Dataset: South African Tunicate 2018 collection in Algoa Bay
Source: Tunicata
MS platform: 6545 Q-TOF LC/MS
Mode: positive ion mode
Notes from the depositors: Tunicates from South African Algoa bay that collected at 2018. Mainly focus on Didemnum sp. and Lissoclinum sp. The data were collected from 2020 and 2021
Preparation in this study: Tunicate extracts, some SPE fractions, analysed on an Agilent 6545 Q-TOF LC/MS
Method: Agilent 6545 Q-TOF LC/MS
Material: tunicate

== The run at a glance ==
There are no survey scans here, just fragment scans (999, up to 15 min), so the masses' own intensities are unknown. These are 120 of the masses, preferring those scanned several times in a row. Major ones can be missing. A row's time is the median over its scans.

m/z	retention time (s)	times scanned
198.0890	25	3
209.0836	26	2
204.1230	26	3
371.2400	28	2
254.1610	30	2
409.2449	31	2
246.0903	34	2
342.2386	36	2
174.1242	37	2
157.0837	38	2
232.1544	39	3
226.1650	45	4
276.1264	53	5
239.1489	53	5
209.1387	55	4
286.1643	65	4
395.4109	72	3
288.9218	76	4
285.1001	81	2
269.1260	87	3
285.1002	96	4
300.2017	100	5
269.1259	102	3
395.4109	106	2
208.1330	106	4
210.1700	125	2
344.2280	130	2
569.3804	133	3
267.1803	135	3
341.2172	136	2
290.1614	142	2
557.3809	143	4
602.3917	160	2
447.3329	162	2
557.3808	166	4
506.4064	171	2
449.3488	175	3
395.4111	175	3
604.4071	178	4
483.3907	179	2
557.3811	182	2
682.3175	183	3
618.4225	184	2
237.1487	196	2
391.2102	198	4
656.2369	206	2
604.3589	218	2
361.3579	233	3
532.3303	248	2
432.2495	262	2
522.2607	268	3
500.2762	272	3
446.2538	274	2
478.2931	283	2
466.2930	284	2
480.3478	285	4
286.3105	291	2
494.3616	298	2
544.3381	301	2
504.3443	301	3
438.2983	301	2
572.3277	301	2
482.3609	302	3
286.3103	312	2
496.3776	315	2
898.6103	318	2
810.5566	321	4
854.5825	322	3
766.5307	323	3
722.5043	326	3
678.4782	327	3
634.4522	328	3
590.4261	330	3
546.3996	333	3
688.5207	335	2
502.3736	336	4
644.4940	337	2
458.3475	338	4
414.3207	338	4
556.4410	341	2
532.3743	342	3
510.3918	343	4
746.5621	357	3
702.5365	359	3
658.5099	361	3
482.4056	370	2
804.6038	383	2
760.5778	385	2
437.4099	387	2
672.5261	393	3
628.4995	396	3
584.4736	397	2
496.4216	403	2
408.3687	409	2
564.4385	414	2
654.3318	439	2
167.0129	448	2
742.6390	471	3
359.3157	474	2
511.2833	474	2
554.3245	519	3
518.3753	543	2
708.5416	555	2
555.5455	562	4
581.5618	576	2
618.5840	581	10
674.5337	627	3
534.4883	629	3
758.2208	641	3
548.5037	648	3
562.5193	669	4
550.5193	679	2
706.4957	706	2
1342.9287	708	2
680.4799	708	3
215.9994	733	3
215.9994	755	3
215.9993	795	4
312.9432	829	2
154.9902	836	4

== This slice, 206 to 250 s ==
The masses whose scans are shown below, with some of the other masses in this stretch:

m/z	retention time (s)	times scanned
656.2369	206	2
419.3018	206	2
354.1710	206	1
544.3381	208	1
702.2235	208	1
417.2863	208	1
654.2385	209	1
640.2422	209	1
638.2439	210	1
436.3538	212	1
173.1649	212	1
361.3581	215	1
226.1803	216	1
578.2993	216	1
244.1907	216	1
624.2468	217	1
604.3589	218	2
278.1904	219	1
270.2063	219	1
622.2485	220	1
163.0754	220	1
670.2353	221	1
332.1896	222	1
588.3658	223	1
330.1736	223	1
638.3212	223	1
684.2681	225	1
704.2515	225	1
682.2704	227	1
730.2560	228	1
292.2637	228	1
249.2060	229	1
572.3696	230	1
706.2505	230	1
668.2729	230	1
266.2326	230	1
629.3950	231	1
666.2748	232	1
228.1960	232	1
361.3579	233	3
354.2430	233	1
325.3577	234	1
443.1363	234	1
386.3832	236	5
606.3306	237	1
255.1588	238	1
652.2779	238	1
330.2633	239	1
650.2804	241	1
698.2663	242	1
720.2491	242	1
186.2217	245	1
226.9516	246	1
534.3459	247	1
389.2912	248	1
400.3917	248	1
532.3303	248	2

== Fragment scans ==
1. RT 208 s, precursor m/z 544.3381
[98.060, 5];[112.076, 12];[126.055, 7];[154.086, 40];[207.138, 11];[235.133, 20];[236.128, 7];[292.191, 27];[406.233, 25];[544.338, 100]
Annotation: Best ion formula, uncertain: C30H46N3O6+. (p = 0.69)

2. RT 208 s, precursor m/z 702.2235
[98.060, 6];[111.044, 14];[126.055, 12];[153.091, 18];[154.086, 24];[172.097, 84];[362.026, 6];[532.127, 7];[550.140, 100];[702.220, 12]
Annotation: By mass alone: 172.097 C8H14NO3+, 154.086 C8H12NO2+, 126.055 C6H8NO2+, 111.044 C6H7O2+, 98.060 C5H8NO+. Tentative formulas, best first: C30H40NO18+ 0.78.

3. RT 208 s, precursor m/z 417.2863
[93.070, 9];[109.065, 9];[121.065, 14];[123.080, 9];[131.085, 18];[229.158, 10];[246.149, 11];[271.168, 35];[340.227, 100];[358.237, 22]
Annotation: By mass alone: 131.085 C10H11+, 123.080 C8H11O+, 121.065 C8H9O+, 109.065 C7H9O+, 93.070 C7H9+. Tentative formulas, best first: C23H37N4O3+ 0.45.

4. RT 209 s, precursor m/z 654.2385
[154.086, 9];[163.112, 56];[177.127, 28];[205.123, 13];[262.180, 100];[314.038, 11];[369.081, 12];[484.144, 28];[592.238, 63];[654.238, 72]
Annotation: By mass alone: 163.112 C11H15O+, 154.086 C8H12NO2+. Tentative formulas, best first: C30H40NO15+ 0.69.

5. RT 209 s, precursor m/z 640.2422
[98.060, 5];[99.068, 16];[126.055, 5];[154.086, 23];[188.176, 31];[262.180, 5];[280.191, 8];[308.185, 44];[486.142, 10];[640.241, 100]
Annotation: By mass alone: 154.086 C8H12NO2+, 126.055 C6H8NO2+, 98.060 C5H8NO+. Tentative formulas, best first: C33H39ClN3O8+ 0.14.

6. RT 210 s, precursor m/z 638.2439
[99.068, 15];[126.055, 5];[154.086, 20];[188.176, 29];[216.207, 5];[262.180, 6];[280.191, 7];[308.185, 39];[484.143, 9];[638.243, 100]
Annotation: By mass alone: 154.086 C8H12NO2+, 126.055 C6H8NO2+. Tentative formulas, best first: C22H44N3O16S+ 0.08.

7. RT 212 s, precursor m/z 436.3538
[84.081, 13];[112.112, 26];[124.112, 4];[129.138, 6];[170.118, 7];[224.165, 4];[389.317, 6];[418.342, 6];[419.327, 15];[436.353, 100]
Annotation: Ion C25H46N3O3+, likely [M+H]+ of C25H45N3O3; structure open. (p = 0.83)

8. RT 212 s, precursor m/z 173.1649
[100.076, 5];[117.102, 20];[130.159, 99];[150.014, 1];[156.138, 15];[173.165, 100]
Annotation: Ion C9H21N2O+, likely [M+H]+ of C9H20N2O; structure open. (p = 0.99).
Chance of each structure for C9H20N2O [M+H]+: 1,1-dibutylurea, CCCCN(CCCC)C(N)=O 0.46; something else 0.54

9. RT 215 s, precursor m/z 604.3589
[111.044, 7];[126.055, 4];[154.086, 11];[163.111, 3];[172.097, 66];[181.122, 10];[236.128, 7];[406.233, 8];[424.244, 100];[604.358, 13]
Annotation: Best ion formula, uncertain: C32H50N3O8+. (p = 0.59)

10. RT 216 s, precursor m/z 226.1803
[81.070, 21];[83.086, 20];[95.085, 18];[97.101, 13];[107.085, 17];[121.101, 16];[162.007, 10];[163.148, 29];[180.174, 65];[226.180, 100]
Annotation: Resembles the [M+H-H2O]+ spectrum of Brassylic acid (O=C(O)CCCCCCCCCCCC(=O)O, m/z 227.1642); the precursor differs by +HN -O. That gives C13H24NO2+. The scaffold is a hypothesis.

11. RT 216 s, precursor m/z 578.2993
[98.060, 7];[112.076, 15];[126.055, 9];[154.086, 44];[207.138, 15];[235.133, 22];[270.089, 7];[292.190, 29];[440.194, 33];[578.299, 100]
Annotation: By mass alone: 154.086 C8H12NO2+, 126.055 C6H8NO2+, 112.076 C6H10NO+, 98.060 C5H8NO+. Tentative formulas, best first: C34H41N3NaO4+ 0.31; C30H45ClN3O6+ 0.15.

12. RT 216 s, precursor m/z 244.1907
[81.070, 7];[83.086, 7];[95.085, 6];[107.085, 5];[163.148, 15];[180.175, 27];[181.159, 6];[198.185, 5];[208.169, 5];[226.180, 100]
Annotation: Ion C13H26NO3+, likely [M+H]+ of C13H25NO3; structure open. (p = 0.99). Class: Fatty Acyls.
Chance of each structure for C13H25NO3 [M+H]+: 13-amino-13-oxotridecanoic acid, NC(=O)CCCCCCCCCCCC(=O)O (in silico) 0.21; something else 0.79

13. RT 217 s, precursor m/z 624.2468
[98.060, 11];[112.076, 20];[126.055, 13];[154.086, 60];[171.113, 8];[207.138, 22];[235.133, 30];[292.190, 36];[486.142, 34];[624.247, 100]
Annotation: By mass alone: 171.113 C8H15N2O2+, 154.086 C8H12NO2+, 126.055 C6H8NO2+, 112.076 C6H10NO+, 98.060 C5H8NO+. Tentative formulas, best first: C34H34N5O7+ 0.15.

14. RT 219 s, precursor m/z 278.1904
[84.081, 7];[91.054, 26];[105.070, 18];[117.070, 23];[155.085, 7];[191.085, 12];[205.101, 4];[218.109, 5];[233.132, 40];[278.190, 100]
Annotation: Neutral formula C20H23N ([M+H]+); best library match Amitriptyline, SMILES CN(C)CCC=C1c2ccccc2CCc2ccccc21.

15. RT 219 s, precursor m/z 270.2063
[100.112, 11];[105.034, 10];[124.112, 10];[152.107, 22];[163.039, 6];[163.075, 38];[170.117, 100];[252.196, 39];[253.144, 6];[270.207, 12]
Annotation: Ion C15H28NO3+, likely [M+H]+ of C15H27NO3; structure open. (p = 0.95)

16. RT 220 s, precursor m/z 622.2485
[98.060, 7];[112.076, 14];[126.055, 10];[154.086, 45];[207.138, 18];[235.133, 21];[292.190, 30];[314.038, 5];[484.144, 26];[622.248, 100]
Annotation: By mass alone: 154.086 C8H12NO2+, 126.055 C6H8NO2+, 112.076 C6H10NO+, 98.060 C5H8NO+.

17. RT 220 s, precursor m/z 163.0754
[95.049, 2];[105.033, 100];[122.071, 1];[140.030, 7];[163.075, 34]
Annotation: Ion C10H11O2+, likely [M+H]+ of C10H10O2; structure open. (p = 0.90).
Chance of each structure for C10H10O2 [M+H]+: Allyl benzoate, C=CCOC(=O)c1ccccc1 0.33; Benzoylacetone, CC(=O)CC(=O)c1ccccc1 0.22; 1-(7-methoxycyclohepta-1,3,4,6-tetraen-1-yl)ethanone, COC1=CC=C=CC=C1C(C)=O 0.10; something else 0.35

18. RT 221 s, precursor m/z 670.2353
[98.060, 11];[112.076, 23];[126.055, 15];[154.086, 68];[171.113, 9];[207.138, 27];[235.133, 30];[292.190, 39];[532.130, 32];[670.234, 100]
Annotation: By mass alone: 171.113 C8H15N2O2+, 154.086 C8H12NO2+, 126.055 C6H8NO2+, 112.076 C6H10NO+, 98.060 C5H8NO+. Tentative formulas, best first: C43H32N3O5+ 0.17.

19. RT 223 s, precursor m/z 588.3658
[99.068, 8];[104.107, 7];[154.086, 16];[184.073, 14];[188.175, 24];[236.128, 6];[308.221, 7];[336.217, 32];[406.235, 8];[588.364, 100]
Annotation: By mass alone: 154.086 C8H12NO2+, 104.107 C5H14NO+. Possible markers: 104.107 (choline). Tentative formulas, best first: C32H50N3O7+ 0.09.

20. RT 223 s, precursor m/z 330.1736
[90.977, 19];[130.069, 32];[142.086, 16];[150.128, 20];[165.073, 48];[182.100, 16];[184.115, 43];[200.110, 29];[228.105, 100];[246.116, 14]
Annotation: Ion C16H28NO4S+, likely [M+H]+ of C16H27NO4S; structure open. (p = 0.91) Class: Carboxylic acids and derivatives.

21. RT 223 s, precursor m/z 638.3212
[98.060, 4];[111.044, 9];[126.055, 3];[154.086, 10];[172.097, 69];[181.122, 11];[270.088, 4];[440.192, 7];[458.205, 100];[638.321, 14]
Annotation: By mass alone: 172.097 C8H14NO3+, 154.086 C8H12NO2+, 111.044 C6H7O2+. Tentative formulas, best first: C29H54NO10P2+ 0.16.

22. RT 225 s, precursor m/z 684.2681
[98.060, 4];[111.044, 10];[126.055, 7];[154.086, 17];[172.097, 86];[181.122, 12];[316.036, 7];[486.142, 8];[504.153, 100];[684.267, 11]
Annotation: By mass alone: 172.097 C8H14NO3+, 154.086 C8H12NO2+, 126.055 C6H8NO2+, 111.044 C6H7O2+.

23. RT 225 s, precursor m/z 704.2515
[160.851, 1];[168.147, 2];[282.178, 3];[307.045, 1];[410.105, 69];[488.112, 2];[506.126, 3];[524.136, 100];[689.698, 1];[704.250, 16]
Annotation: No confident match or formula.

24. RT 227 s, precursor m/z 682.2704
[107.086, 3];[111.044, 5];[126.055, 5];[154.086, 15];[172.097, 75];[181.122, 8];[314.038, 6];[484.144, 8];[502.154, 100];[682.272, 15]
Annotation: By mass alone: 172.097 C8H14NO3+, 154.086 C8H12NO2+, 126.055 C6H8NO2+, 111.044 C6H7O2+.

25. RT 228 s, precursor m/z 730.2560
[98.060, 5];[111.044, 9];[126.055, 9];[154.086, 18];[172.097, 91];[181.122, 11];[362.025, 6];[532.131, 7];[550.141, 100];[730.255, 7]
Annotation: The ion is best explained as C32H44NO18+.

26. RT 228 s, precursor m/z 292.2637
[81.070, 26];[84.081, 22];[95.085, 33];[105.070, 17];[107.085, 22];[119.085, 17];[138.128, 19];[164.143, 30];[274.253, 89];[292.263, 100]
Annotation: The ion is C19H34NO+. (p = 1.00)

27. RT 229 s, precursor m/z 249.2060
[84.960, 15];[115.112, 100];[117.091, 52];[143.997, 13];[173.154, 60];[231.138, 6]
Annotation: Ion C13H29O4+, likely [M+H]+ of C13H28O4; structure open. (p = 0.99)

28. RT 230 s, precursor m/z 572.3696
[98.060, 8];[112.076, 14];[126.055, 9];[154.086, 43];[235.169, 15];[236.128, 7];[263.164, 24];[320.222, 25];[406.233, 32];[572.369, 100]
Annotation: Ion C32H50N3O6+, likely [M+H]+ of C32H49N3O6; structure open. (p = 0.73)

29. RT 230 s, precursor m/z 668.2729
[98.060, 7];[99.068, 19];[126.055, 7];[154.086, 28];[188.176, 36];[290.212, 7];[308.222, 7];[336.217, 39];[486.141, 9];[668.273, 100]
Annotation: By mass alone: 154.086 C8H12NO2+, 126.055 C6H8NO2+, 98.060 C5H8NO+. Tentative formulas, best first: C23H46N3O19+ 0.12.

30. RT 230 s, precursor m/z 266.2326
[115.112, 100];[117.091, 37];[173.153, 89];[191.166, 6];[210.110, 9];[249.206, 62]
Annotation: Comes out with scan 27, and together they fit one molecule, C13H28O4, as [M+H]+ there and [M+NH4]+ here. Neutral losses: NH3 to 249.206. [M+NH4]+ of C13H28O4, probably Tri(propylene glycol) butyl ether, CCCCOCC(C)OCC(C)OCC(C)O. (p = 0.70). Class: Organooxygen compounds.
Chance of each structure for C13H28O4 [M+NH4]+: Tri(propylene glycol) butyl ether, CCCCOCC(C)OCC(C)OCC(C)O 0.70; 3-[3-(3-butoxypropoxy)propoxy]propan-1-ol, CCCCOCCCOCCCOCCCO 0.08; something else 0.22

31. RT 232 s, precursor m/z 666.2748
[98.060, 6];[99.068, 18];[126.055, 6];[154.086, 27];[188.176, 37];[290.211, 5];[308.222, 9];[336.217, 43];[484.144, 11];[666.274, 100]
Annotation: By mass alone: 154.086 C8H12NO2+, 126.055 C6H8NO2+, 98.060 C5H8NO+.

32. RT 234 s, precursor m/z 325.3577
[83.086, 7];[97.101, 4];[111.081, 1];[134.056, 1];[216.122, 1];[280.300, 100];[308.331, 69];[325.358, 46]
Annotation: Neutral losses: NH3 to 308.331, C2H7N to 280.300. [M+H]+ of C21H44N2; a weak lead is N-Oleyl-1,3-propanediamine, CCCCCCCCC=CCCCCCCCCNCCCN or something close to it. (p = 0.62)

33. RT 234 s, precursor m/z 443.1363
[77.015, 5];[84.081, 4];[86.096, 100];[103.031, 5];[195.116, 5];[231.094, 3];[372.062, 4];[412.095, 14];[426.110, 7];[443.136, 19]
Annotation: Neutral losses: CH5N to 412.095. By mass alone: 86.096 C5H12N+. Possible markers: 86.096 (leucine or isoleucine immonium). Tentative formulas, best first: C22H24N2O6P+ 0.73; C23H24ClN2O5+ 0.21. If right, neutral C22H23N2O6P, [M+H]+.

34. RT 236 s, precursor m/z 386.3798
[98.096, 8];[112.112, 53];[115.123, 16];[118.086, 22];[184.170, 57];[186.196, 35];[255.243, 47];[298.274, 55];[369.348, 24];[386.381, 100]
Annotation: By mass alone: 118.086 C5H12NO2+, 115.123 C6H15N2+, 112.112 C7H14N+, 98.096 C6H12N+.

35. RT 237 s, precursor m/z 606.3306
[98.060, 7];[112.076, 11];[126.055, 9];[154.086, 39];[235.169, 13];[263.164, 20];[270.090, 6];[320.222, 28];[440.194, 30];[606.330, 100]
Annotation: By mass alone: 154.086 C8H12NO2+, 126.055 C6H8NO2+, 112.076 C6H10NO+, 98.060 C5H8NO+. Tentative formulas, best first: C31H49N3O7P+ 0.10.

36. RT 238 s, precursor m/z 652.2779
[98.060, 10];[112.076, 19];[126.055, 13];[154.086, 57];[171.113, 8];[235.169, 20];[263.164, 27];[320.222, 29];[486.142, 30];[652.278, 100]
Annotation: By mass alone: 171.113 C8H15N2O2+, 154.086 C8H12NO2+, 126.055 C6H8NO2+, 112.076 C6H10NO+, 98.060 C5H8NO+. Tentative formulas, best first: C36H38N5O7+ 0.18.

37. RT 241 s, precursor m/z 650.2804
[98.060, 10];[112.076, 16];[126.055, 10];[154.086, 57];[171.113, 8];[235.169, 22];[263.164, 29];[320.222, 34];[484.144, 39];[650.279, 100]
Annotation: By mass alone: 171.113 C8H15N2O2+, 154.086 C8H12NO2+, 126.055 C6H8NO2+, 112.076 C6H10NO+, 98.060 C5H8NO+.

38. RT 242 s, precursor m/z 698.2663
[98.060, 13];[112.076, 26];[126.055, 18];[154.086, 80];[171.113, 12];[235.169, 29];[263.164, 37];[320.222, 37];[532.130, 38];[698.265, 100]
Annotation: By mass alone: 154.086 C8H12NO2+, 126.055 C6H8NO2+, 112.076 C6H10NO+, 98.060 C5H8NO+. Tentative formulas, best first: C32H44NO16+ 0.89.

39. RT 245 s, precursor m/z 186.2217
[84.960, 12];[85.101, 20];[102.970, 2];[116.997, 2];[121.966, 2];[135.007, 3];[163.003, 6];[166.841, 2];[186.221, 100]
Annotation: The ion is C12H28N+.

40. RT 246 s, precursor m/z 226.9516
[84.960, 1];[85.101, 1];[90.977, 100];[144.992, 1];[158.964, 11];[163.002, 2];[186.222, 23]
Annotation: Likely salt cluster ion. (p = 0.80)

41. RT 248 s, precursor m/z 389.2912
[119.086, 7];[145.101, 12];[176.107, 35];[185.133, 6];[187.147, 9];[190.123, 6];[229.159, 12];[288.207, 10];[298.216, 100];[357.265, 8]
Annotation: By mass alone: 145.101 C11H13+, 119.086 C9H11+. Tentative formulas, best first: C22H37N4O2+ 0.37.

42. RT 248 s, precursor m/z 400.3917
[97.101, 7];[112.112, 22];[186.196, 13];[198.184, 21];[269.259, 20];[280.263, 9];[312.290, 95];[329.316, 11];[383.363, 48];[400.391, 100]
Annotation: By mass alone: 112.112 C7H14N+, 97.101 C7H13+.

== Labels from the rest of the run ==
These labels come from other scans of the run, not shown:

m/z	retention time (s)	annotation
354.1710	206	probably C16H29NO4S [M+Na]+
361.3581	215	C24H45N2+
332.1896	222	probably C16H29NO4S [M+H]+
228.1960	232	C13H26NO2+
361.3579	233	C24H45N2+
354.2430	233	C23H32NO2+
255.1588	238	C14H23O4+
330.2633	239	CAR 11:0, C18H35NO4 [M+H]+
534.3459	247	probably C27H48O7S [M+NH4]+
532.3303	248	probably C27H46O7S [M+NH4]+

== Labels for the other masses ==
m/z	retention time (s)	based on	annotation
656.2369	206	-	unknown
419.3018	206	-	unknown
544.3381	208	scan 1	tentatively C30H46N3O6+
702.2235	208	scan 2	unknown
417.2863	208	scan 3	unknown
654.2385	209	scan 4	unknown
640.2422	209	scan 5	unknown
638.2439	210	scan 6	unknown
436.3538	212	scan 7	probably C25H45N3O3 [M+H]+
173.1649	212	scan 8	probably C9H20N2O [M+H]+
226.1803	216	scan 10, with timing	probably [M+H-H2O]+ of the molecule that gives 244.1907 (C13H25NO3)
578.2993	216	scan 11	unknown
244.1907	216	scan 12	probably C13H25NO3 [M+H]+
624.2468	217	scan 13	unknown
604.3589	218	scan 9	tentatively C32H50N3O8+
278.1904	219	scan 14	putatively Amitriptyline, C20H23N [M+H]+
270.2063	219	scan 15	probably C15H27NO3 [M+H]+
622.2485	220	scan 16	unknown
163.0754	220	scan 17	probably C10H10O2 [M+H]+
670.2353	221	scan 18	unknown
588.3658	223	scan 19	unknown
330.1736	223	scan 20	probably C16H27NO4S [M+H]+
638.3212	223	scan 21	unknown
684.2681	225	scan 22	unknown
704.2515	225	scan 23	unknown
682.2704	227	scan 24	unknown
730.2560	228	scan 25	C32H44NO18+
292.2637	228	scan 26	C19H34NO+
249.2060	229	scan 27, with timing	probably [M+H]+ of the molecule that gives 266.2326 (likely Tri(propylene glycol) butyl ether), usually a lab contaminant
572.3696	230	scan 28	probably C32H49N3O6 [M+H]+
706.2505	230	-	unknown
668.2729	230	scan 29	unknown
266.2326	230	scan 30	likely Tri(propylene glycol) butyl ether, C13H28O4 [M+NH4]+, usually a lab contaminant
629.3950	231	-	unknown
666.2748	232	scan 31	unknown
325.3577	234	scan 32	tentatively N-Oleyl-1,3-propanediamine or an isomer, C21H44N2 [M+H]+, usually a lab contaminant
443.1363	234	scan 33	unknown
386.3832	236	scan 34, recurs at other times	unknown (perhaps background, or a peak's tail)
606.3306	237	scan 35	unknown
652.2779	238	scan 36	unknown
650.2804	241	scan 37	unknown
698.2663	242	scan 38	unknown
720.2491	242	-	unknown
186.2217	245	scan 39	probably C12H28N+
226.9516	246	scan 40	probably a salt cluster ion
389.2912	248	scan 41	unknown
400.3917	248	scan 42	unknown

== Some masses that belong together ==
- At 216 s, 2 masses probably come from one molecule, C13H25NO3: 244.1907 [M+H]+ and 226.1803 [M+H-H2O]+.
- At 230 s, 2 masses probably come from one molecule, likely Tri(propylene glycol) butyl ether (C13H28O4), usually a lab contaminant: 266.2326 [M+NH4]+ and 249.2060 [M+H]+.